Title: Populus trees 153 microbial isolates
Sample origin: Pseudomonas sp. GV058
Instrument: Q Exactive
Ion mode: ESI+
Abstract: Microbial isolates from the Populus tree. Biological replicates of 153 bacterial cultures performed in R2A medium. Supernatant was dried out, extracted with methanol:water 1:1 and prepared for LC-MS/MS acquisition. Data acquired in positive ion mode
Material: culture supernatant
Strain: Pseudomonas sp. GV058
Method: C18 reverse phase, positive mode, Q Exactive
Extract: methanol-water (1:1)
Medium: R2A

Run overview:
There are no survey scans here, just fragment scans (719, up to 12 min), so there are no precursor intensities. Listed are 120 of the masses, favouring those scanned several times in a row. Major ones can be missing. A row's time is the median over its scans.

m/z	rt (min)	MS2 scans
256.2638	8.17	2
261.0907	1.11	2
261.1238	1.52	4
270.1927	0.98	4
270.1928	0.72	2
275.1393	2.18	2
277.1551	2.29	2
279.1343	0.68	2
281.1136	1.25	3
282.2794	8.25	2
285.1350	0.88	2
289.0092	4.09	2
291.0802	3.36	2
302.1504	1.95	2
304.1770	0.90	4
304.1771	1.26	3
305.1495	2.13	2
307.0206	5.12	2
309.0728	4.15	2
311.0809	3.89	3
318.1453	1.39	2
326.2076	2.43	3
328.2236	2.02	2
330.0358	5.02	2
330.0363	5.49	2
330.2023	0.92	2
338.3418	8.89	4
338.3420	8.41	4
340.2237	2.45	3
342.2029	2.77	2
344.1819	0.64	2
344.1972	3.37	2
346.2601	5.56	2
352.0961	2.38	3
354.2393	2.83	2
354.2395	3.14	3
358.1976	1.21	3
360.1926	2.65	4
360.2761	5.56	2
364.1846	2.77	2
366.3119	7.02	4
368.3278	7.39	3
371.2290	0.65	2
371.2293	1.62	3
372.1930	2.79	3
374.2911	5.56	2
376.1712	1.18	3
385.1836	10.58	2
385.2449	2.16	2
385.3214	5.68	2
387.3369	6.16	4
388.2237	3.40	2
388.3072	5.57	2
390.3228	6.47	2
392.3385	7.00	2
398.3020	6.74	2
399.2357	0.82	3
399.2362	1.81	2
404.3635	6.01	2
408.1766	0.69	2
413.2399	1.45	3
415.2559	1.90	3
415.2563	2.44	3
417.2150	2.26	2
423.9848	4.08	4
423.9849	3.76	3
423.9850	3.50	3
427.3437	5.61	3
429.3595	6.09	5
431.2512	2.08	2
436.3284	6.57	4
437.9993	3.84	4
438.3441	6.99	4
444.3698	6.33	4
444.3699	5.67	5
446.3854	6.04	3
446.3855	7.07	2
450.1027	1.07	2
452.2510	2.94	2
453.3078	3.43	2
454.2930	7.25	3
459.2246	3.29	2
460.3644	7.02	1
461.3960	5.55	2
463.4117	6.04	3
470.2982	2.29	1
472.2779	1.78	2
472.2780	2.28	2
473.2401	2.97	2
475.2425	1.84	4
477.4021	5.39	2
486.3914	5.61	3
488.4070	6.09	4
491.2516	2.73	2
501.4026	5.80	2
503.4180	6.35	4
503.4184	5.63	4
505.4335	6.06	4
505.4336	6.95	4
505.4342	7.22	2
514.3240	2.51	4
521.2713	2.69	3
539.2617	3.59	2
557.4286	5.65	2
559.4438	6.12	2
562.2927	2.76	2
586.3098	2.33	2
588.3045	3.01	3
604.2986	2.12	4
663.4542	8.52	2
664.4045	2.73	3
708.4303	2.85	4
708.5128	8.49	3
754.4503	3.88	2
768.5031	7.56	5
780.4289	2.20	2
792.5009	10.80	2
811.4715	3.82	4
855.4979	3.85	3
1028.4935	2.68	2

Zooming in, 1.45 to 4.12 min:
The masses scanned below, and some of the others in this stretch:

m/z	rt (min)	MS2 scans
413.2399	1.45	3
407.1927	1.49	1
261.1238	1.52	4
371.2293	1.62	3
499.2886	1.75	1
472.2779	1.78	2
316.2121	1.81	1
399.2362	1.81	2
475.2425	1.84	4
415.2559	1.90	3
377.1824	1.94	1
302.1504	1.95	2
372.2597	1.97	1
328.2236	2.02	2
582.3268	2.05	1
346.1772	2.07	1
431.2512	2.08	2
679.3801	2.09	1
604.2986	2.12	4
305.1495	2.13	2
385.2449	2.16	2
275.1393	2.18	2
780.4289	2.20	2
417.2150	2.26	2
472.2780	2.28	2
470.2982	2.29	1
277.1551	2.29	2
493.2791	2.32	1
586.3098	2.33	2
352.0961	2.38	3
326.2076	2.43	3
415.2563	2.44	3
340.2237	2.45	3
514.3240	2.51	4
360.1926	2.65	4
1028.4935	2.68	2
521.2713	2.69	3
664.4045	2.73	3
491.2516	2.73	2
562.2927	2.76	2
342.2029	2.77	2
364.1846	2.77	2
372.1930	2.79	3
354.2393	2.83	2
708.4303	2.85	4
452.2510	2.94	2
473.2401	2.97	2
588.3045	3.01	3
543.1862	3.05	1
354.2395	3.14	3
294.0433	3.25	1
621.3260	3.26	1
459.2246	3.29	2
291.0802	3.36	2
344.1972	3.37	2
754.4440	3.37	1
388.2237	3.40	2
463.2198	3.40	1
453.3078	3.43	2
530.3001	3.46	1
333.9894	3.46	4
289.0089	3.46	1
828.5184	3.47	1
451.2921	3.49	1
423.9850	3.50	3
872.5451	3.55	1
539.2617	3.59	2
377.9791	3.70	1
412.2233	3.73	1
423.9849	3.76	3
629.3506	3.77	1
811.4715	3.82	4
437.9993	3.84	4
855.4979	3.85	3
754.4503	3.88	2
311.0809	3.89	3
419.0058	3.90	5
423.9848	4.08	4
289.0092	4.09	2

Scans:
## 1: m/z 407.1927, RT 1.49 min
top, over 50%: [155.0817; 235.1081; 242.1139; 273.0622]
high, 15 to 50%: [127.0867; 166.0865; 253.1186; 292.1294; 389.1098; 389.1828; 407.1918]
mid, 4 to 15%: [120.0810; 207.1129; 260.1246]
C19H27N4O6+; most likely C19H26N4O6 as [M+H]+. No structure assigned.
Fragment ions:
120.0810 C8H10N+
127.0867 C6H11N2O+
155.0817 C7H11N2O2+
166.0865 C9H12NO2+
207.1129 C11H15N2O2+
235.1081 C12H15N2O3+
242.1139 C10H16N3O4+
253.1186 C12H17N2O4+
260.1246 C10H18N3O5+
292.1294 C14H18N3O4+
389.1828 C19H25N4O5+ loss of H2O
407.1918 precursor
Chance of each structure for C19H26N4O6 [M+H]+:
O=C(CNC(=O)C1CCCN1)NC(CO)C(=O)NC(Cc1ccccc1)C(=O)O (in silico) 16%
not listed 84%

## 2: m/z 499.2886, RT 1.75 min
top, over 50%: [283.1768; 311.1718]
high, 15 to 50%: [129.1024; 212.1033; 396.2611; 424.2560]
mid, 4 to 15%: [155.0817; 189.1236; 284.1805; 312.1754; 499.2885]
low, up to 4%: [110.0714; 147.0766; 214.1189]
C22H39N6O7+; most likely C22H38N6O7 as [M+H]+. No structure assigned.
Fragment ions:
129.1024 C6H13N2O+
155.0817 C7H11N2O2+
189.1236 C8H17N2O3+
212.1033 C9H14N3O3+
283.1768 C13H23N4O3+
311.1718 C14H23N4O4+
396.2611 C19H34N5O4+
424.2560 C20H34N5O5+ loss of C2H5NO2
499.2885 precursor

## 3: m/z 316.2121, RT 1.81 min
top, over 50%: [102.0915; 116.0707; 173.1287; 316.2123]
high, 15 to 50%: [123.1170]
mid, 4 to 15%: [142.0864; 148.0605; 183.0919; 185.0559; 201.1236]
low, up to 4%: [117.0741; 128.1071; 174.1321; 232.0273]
Tentative composition C16H30NO5+. This spectrum alone may not be enough to confirm it.
Fragment ions:
102.0915 C5H12NO+
116.0707 C5H10NO2+
123.1170 C9H15+
142.0864 C7H12NO2+
148.0605 C5H10NO4+
316.2123 precursor

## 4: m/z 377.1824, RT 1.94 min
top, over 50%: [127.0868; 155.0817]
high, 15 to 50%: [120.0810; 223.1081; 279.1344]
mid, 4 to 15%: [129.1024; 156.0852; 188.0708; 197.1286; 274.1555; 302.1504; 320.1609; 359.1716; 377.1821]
C18H25N4O5+; most likely C18H24N4O5 as [M+H]+. No structure assigned. Likely class: Polypeptides.
Fragment ions:
120.0810 C8H10N+
127.0868 C6H11N2O+
129.1024 C6H13N2O+
155.0817 C7H11N2O2+
188.0708 C11H10NO2+
197.1286 C10H17N2O2+
223.1081 C11H15N2O3+
274.1555 C15H20N3O2+
279.1344 C14H19N2O4+ loss of C4H6N2O
302.1504 C16H20N3O3+ loss of C2H5NO2
320.1609 C16H22N3O4+ loss of C2H3NO
359.1716 C18H23N4O4+ loss of H2O
377.1821 precursor
Chance of each structure for C18H24N4O5 [M+H]+:
NCC(=O)N1CCCC1C(=O)NC(Cc1ccccc1)C(=O)NCC(=O)O (in silico) 20%
not listed 80%

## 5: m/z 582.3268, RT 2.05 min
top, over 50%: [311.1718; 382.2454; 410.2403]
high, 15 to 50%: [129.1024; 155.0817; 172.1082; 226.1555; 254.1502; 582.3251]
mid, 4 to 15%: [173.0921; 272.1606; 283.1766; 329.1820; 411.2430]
C26H44N7O8+; most likely C26H43N7O8 as [M+H]+. No structure assigned. A better scan would help confirm this.
Fragment ions:
129.1024 C6H13N2O+
155.0817 C7H11N2O2+
172.1082 C7H14N3O2+
173.0921 C7H13N2O3+
226.1555 C11H20N3O2+
254.1502 C12H20N3O3+
272.1606 C12H22N3O4+
311.1718 C14H23N4O4+
329.1820 C14H25N4O5+
410.2403 C19H32N5O5+
582.3251 precursor

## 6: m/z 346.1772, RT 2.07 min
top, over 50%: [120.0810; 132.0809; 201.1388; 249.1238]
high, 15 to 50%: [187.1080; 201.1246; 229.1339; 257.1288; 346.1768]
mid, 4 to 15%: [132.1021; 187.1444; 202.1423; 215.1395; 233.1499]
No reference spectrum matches. Tentative formulas, best first: C18H24N3O4+, score 0.53. If right, neutral C18H23N3O4, [M+H]+. Under C18H24N3O4+: assigned ions: 257.1288 C15H17N2O2+, 249.1238 C13H17N2O3+, 229.1339 C14H17N2O+, 215.1395 C10H19N2O3+, 201.1388 C13H17N2+, 201.1246 C9H17N2O3+, 187.1444 C9H19N2O2+, 187.1080 C8H15N2O3+, 132.1021 C6H14NO2+, 132.0809 C9H10N+, 120.0810 C8H10N+.

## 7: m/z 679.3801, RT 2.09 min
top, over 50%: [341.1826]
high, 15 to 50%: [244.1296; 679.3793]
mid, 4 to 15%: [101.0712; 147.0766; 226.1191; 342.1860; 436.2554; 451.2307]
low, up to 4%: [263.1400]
Tentative composition C31H51N8O9+.
Fragment ions:
101.0712 C4H9N2O+
147.0766 C5H11N2O3+
226.1191 C10H16N3O3+
244.1296 C10H18N3O4+
451.2307 C20H31N6O6+
679.3793 precursor

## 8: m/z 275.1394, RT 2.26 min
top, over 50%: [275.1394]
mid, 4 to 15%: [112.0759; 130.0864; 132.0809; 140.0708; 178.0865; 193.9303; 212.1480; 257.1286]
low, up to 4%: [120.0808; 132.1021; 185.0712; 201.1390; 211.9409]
C15H19N2O3+; most likely C15H18N2O3 as [M+H]+. No structure assigned.
Fragment ions:
112.0759 C6H10NO+
120.0808 C8H10N+
130.0864 C6H12NO2+
132.0809 C9H10N+
132.1021 C6H14NO2+
140.0708 C7H10NO2+
178.0865 C10H12NO2+ loss of C5H7NO
185.0712 C11H9N2O+ loss of C4H10O2
201.1390 C13H17N2+ loss of C2H2O3
257.1286 C15H17N2O2+ loss of H2O
275.1394 precursor
Chance of each structure for C15H18N2O3 [M+H]+:
O=C(O)C1CCCN1C(=O)C1Cc2ccccc2CN1 10%
not listed 90%

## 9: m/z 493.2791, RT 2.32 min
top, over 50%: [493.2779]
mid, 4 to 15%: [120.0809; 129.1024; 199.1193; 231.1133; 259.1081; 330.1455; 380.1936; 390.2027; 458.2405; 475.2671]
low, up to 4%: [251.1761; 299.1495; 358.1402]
C23H37N6O6+; most likely C23H36N6O6 as [M+H]+. No structure assigned.
Fragment ions:
120.0809 C8H10N+
129.1024 C6H13N2O+
199.1193 C8H15N4O2+
231.1133 C13H15N2O2+
251.1761 C14H23N2O2+
259.1081 C14H15N2O3+
330.1455 C17H20N3O4+
380.1936 C17H26N5O5+
390.2027 C20H28N3O5+
458.2405 C23H32N5O5+ loss of H2O + NH3
475.2671 C23H35N6O5+ loss of H2O
493.2779 precursor

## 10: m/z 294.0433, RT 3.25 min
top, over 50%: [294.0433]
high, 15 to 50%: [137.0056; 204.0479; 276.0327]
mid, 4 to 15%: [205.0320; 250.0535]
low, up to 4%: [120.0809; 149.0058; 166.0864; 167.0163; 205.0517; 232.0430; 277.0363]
Level 4: C13H11NO5S | [M+H]+.
Fragment ions:
137.0056 C7H5OS+
149.0058 C8H5OS+
167.0163 C8H7O2S+
204.0479 C11H10NOS+ loss of C2H2O4
205.0320 C11H9O2S+ loss of C2H3NO3
232.0430 C12H10NO2S+ loss of CH2O3
250.0535 C12H12NO3S+ loss of CO2
276.0327 C13H10NO4S+ loss of H2O
294.0433 precursor

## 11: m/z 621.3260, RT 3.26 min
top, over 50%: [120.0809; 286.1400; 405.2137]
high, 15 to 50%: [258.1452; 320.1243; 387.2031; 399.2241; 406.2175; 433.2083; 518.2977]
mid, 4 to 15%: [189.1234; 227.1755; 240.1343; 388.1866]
C29H45N6O9+; most likely C29H44N6O9 as [M+H]+. No structure assigned.
Fragment ions:
120.0809 C8H10N+
189.1234 C8H17N2O3+
227.1755 C12H23N2O2+
240.1343 C11H18N3O3+
258.1452 C11H20N3O4+
286.1400 C12H20N3O5+
320.1243 C15H18N3O5+
388.1866 C20H26N3O5+
399.2241 C18H31N4O6+
433.2083 C21H29N4O6+
518.2977 C26H40N5O6+

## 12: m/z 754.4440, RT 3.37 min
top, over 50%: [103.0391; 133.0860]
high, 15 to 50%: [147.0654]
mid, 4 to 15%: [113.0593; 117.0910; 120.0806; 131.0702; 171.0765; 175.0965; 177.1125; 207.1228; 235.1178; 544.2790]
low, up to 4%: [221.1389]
C32H68NO18+; most likely C32H64O18 as [M+NH4]+. No structure assigned.
Fragment ions:
103.0391 C4H7O3+
113.0593 C6H9O2+
117.0910 C6H13O2+
131.0702 C6H11O3+
133.0860 C6H13O3+
147.0654 C6H11O4+
175.0965 C8H15O4+
177.1125 C8H17O4+
207.1228 C9H19O5+
235.1178 C10H19O6+

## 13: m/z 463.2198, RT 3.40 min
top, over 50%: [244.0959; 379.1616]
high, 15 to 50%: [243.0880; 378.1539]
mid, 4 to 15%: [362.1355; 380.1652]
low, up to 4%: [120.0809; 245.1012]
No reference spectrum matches. No formula scored well.

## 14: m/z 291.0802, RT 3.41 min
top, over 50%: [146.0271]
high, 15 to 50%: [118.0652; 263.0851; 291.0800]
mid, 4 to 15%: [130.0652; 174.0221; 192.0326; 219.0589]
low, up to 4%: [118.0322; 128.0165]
Tentative composition C14H15N2O3S+.
Fragment ions:
118.0652 C8H8N+
130.0652 C9H8N+
146.0271 C5H8NO2S+
174.0221 C6H8NO3S+
219.0589 C11H11N2OS+ loss of C3H4O2
263.0851 C13H15N2O2S+ loss of CO
291.0800 precursor

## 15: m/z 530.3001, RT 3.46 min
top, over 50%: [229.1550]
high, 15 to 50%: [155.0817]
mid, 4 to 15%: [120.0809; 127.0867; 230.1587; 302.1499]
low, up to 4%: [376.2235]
C27H40N5O6+; most likely C27H39N5O6 as [M+H]+. No structure assigned.
Fragment ions:
120.0809 C8H10N+
127.0867 C6H11N2O+
155.0817 C7H11N2O2+
229.1550 C11H21N2O3+
302.1499 C16H20N3O3+
Chance of each structure for C27H39N5O6 [M+H]+:
CCC(C)C(NC(=O)C1CCCN1C(=O)C(Cc1ccccc1)NC(=O)C1CCCN1C(=O)CN)C(=O)O 49%
CC(C)CC(NC(=O)C1CCCN1C(=O)C(Cc1ccccc1)NC(=O)C1CCCN1C(=O)CN)C(=O)O 21%
not listed 30%

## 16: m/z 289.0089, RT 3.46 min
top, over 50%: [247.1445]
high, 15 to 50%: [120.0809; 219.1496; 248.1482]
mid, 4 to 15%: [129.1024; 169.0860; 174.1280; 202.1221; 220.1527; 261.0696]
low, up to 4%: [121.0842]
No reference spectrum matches. No formula scored well.

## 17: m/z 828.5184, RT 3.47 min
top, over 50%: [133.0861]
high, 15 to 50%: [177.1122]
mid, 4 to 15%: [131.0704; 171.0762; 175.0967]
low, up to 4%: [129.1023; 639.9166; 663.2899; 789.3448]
[M+NH4]+ of C36H74O19; best candidate, uncertain: OCCOCCOCCOCCOCCOCCOCCOCCOCCOCCOCCOCCOCCOCCOCCOCCOCCOCCO. A better scan would help confirm this.
Fragment ions:
131.0704 C6H11O3+
133.0861 C6H13O3+
175.0967 C8H15O4+
177.1122 C8H17O4+
Chance of each structure for C36H74O19 [M+NH4]+:
OCCOCCOCCOCCOCCOCCOCCOCCOCCOCCOCCOCCOCCOCCOCCOCCOCCOCCO 66%
not listed 34%

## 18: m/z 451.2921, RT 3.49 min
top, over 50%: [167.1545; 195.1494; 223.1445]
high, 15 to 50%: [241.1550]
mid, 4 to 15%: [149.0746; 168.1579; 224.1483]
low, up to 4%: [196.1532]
Tentative composition C23H39N4O5+.
Fragment ions:
167.1545 C10H19N2+
195.1494 C11H19N2O+
223.1445 C12H19N2O2+
241.1550 C12H21N2O3+

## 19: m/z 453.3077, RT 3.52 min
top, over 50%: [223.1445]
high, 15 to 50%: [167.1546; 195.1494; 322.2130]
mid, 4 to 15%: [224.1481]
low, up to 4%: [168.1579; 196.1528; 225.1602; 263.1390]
Tentative composition C23H41N4O5+.
Fragment ions:
167.1546 C10H19N2+
195.1494 C11H19N2O+
223.1445 C12H19N2O2+
322.2130 C17H28N3O3+

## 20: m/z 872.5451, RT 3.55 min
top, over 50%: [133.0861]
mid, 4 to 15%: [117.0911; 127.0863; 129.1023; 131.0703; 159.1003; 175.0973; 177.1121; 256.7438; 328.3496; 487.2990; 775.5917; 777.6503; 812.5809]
C38H82NO20+; most likely C38H78O20 as [M+NH4]+. No structure assigned.
Fragment ions:
117.0911 C6H13O2+
131.0703 C6H11O3+
133.0861 C6H13O3+
175.0973 C8H15O4+
177.1121 C8H17O4+
Chance of each structure for C38H78O20 [M+NH4]+:
OCCOCCOCCOCCOCCOCCOCCOCCOCCOCCOCCOCCOCCOCCOCCOCCOCCOCCOCCO 47%
not listed 53%

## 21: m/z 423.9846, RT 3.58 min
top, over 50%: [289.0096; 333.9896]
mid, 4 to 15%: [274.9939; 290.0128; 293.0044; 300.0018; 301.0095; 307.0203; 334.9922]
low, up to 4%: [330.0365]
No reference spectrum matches. Tentative formulas, best first: C17H15BrNO5S+, score 0.35.

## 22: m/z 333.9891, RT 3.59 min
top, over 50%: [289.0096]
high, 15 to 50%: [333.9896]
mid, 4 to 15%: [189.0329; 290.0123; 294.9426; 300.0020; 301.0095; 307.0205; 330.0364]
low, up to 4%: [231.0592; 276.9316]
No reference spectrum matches. Tentative formulas, best first: C15H13BrNOS+, score 0.11.

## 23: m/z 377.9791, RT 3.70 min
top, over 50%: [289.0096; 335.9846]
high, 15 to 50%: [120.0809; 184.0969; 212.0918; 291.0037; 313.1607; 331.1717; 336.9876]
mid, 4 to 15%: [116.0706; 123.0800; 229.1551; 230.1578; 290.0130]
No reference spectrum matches. No formula scored well. Small ions: 120.0809 C8H10N+, 116.0706 C5H10NO2+. Often a marker: 120.0809 (phenylalanine immonium); isomers are possible.

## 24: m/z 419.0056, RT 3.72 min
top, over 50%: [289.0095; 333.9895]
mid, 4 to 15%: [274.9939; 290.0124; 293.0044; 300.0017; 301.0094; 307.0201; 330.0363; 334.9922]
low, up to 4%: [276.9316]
Likely iron adduct ion: FeC17H15O9+.

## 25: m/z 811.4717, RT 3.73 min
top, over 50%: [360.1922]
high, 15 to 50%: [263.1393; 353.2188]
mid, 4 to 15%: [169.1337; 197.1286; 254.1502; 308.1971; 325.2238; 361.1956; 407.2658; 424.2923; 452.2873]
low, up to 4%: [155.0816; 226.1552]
Tentative composition C41H63N8O9+.
Fragment ions:
169.1337 C9H17N2O+
197.1286 C10H17N2O2+
254.1502 C12H20N3O3+
263.1393 C14H19N2O3+
308.1971 C16H26N3O3+

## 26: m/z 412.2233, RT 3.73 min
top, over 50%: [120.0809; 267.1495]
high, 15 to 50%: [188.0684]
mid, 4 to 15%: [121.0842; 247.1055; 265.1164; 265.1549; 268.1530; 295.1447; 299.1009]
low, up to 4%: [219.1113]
Likely Phe-Phe-Val, CC(C)C(NC(=O)C(Cc1ccccc1)NC(=O)C(N)Cc1ccccc1)C(=O)O or a close isomer (C23H29N3O4, [M+H]+).
Fragment ions:
120.0809 C8H10N+
265.1549 C14H21N2O3+
267.1495 C17H19N2O+
295.1447 C18H19N2O2+

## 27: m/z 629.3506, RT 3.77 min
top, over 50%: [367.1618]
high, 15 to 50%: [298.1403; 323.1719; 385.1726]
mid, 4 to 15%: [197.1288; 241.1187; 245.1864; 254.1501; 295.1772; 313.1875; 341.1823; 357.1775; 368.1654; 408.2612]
Tentative composition C28H49N6O10+.
Fragment ions:
197.1288 C10H17N2O2+
241.1187 C11H17N2O4+
245.1864 C12H25N2O3+
254.1501 C12H20N3O3+
295.1772 C14H23N4O3+
298.1403 C13H20N3O5+
313.1875 C14H25N4O4+
323.1719 C15H23N4O4+
357.1775 C15H25N4O6+
385.1726 C16H25N4O7+

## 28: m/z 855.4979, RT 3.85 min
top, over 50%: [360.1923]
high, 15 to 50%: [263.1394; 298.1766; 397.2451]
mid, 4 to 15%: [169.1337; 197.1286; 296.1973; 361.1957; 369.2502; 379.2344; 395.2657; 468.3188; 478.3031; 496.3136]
Tentatively CC(C)C(NC(=O)C(NC(=O)C1CCCN1C(=O)C(N)C(C)O)C(C)C)C(=O)NC(C(=O)N1CCCC1C(=O)N1CCCC1C(=O)NC(Cc1ccccc1)C(=O)O)C(C)C or a related isomer (C43H66N8O10, [M+H]+).
Fragment ions:
169.1337 C9H17N2O+
197.1286 C10H17N2O2+
263.1394 C14H19N2O3+
296.1973 C15H26N3O3+

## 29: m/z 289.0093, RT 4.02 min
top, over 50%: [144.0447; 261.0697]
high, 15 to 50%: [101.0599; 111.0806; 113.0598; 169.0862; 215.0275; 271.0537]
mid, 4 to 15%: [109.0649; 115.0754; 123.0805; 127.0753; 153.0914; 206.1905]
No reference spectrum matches. No formula scored well. Small ions: 113.0598 C6H9O2+, 109.0649 C7H9O+.

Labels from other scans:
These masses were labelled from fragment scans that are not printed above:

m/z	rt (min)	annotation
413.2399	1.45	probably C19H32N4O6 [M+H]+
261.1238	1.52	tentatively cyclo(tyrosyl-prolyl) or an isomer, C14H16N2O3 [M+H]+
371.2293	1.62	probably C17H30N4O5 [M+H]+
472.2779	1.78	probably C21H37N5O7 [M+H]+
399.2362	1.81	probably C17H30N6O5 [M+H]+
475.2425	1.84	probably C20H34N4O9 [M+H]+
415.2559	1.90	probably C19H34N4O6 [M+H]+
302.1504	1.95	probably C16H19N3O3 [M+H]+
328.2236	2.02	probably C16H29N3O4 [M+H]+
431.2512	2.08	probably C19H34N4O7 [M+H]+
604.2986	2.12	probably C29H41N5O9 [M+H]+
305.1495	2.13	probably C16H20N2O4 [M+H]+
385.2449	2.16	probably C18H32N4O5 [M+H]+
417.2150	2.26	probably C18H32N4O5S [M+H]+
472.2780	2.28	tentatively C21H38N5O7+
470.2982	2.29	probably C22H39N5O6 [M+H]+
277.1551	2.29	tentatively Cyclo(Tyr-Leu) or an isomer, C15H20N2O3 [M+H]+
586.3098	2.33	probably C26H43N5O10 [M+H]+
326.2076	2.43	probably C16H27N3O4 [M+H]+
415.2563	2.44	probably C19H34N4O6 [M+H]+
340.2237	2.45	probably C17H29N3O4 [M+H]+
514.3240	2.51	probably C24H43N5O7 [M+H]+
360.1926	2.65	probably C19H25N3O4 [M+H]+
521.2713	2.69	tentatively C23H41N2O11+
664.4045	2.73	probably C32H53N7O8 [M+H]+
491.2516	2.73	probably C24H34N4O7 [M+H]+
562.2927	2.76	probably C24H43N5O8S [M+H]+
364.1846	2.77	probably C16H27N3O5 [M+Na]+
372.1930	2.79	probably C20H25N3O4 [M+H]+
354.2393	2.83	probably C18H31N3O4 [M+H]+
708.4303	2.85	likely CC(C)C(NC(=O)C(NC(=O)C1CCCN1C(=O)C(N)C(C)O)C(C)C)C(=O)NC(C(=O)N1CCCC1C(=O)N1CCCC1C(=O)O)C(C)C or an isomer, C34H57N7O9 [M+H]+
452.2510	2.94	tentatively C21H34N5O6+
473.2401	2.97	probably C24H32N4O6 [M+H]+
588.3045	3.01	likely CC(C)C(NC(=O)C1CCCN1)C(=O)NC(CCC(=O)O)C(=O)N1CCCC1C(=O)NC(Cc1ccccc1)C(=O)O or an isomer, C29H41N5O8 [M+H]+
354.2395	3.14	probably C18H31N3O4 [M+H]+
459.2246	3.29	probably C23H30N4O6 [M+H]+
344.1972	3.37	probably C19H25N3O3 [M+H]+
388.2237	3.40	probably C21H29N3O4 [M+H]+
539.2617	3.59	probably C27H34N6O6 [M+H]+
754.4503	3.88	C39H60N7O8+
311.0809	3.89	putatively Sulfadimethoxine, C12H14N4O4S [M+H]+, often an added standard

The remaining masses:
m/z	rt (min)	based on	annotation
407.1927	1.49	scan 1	probably C19H26N4O6 [M+H]+
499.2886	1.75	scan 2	probably C22H38N6O7 [M+H]+
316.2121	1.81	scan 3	tentatively C16H30NO5+
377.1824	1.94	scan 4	probably C18H24N4O5 [M+H]+
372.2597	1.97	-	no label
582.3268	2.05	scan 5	probably C26H43N7O8 [M+H]+
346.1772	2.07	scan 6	no label
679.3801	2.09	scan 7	tentatively C31H51N8O9+
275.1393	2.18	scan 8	probably C15H18N2O3 [M+H]+
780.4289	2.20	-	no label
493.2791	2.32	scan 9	probably C23H36N6O6 [M+H]+
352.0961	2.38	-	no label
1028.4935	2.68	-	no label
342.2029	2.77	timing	probably [M+H]+ of the molecule that gives 364.1846 (C16H27N3O5)
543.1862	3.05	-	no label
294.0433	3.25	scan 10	probably C13H11NO5S [M+H]+
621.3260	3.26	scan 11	probably C29H44N6O9 [M+H]+
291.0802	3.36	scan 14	tentatively C14H15N2O3S+
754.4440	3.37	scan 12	probably C32H64O18 [M+NH4]+
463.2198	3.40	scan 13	no label
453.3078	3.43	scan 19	tentatively C23H41N4O5+
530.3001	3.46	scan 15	probably C27H39N5O6 [M+H]+
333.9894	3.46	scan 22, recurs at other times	no label (perhaps background, or a peak's tail)
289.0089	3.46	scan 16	no label
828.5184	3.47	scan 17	tentatively OCCOCCOCCOCCOCCOCCOCCOCCOCCOCCOCCOCCOCCOCCOCCOCCOCCOCCO, C36H74O19 [M+NH4]+, usually a lab contaminant
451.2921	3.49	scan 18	tentatively C23H39N4O5+
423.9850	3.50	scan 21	no label
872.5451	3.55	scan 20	probably C38H78O20 [M+NH4]+
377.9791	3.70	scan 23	no label
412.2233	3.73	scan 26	likely Phe-Phe-Val or an isomer, C23H29N3O4 [M+H]+
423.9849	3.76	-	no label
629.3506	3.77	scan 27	tentatively C28H49N6O10+
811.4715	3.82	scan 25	tentatively C41H63N8O9+
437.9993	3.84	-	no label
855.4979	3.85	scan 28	tentatively CC(C)C(NC(=O)C(NC(=O)C1CCCN1C(=O)C(N)C(C)O)C(C)C)C(=O)NC(C(=O)N1CCCC1C(=O)N1CCCC1C(=O)NC(Cc1ccccc1)C(=O)O)C(C)C or an isomer, C43H66N8O10 [M+H]+
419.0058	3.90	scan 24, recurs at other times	probably an iron adduct ion (perhaps background, or a peak's tail)
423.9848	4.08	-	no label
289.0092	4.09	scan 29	no label

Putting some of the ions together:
- At 2.77 min, 2 masses probably come from one molecule, C16H27N3O5: 364.1846 [M+Na]+ and 342.2029 [M+H]+.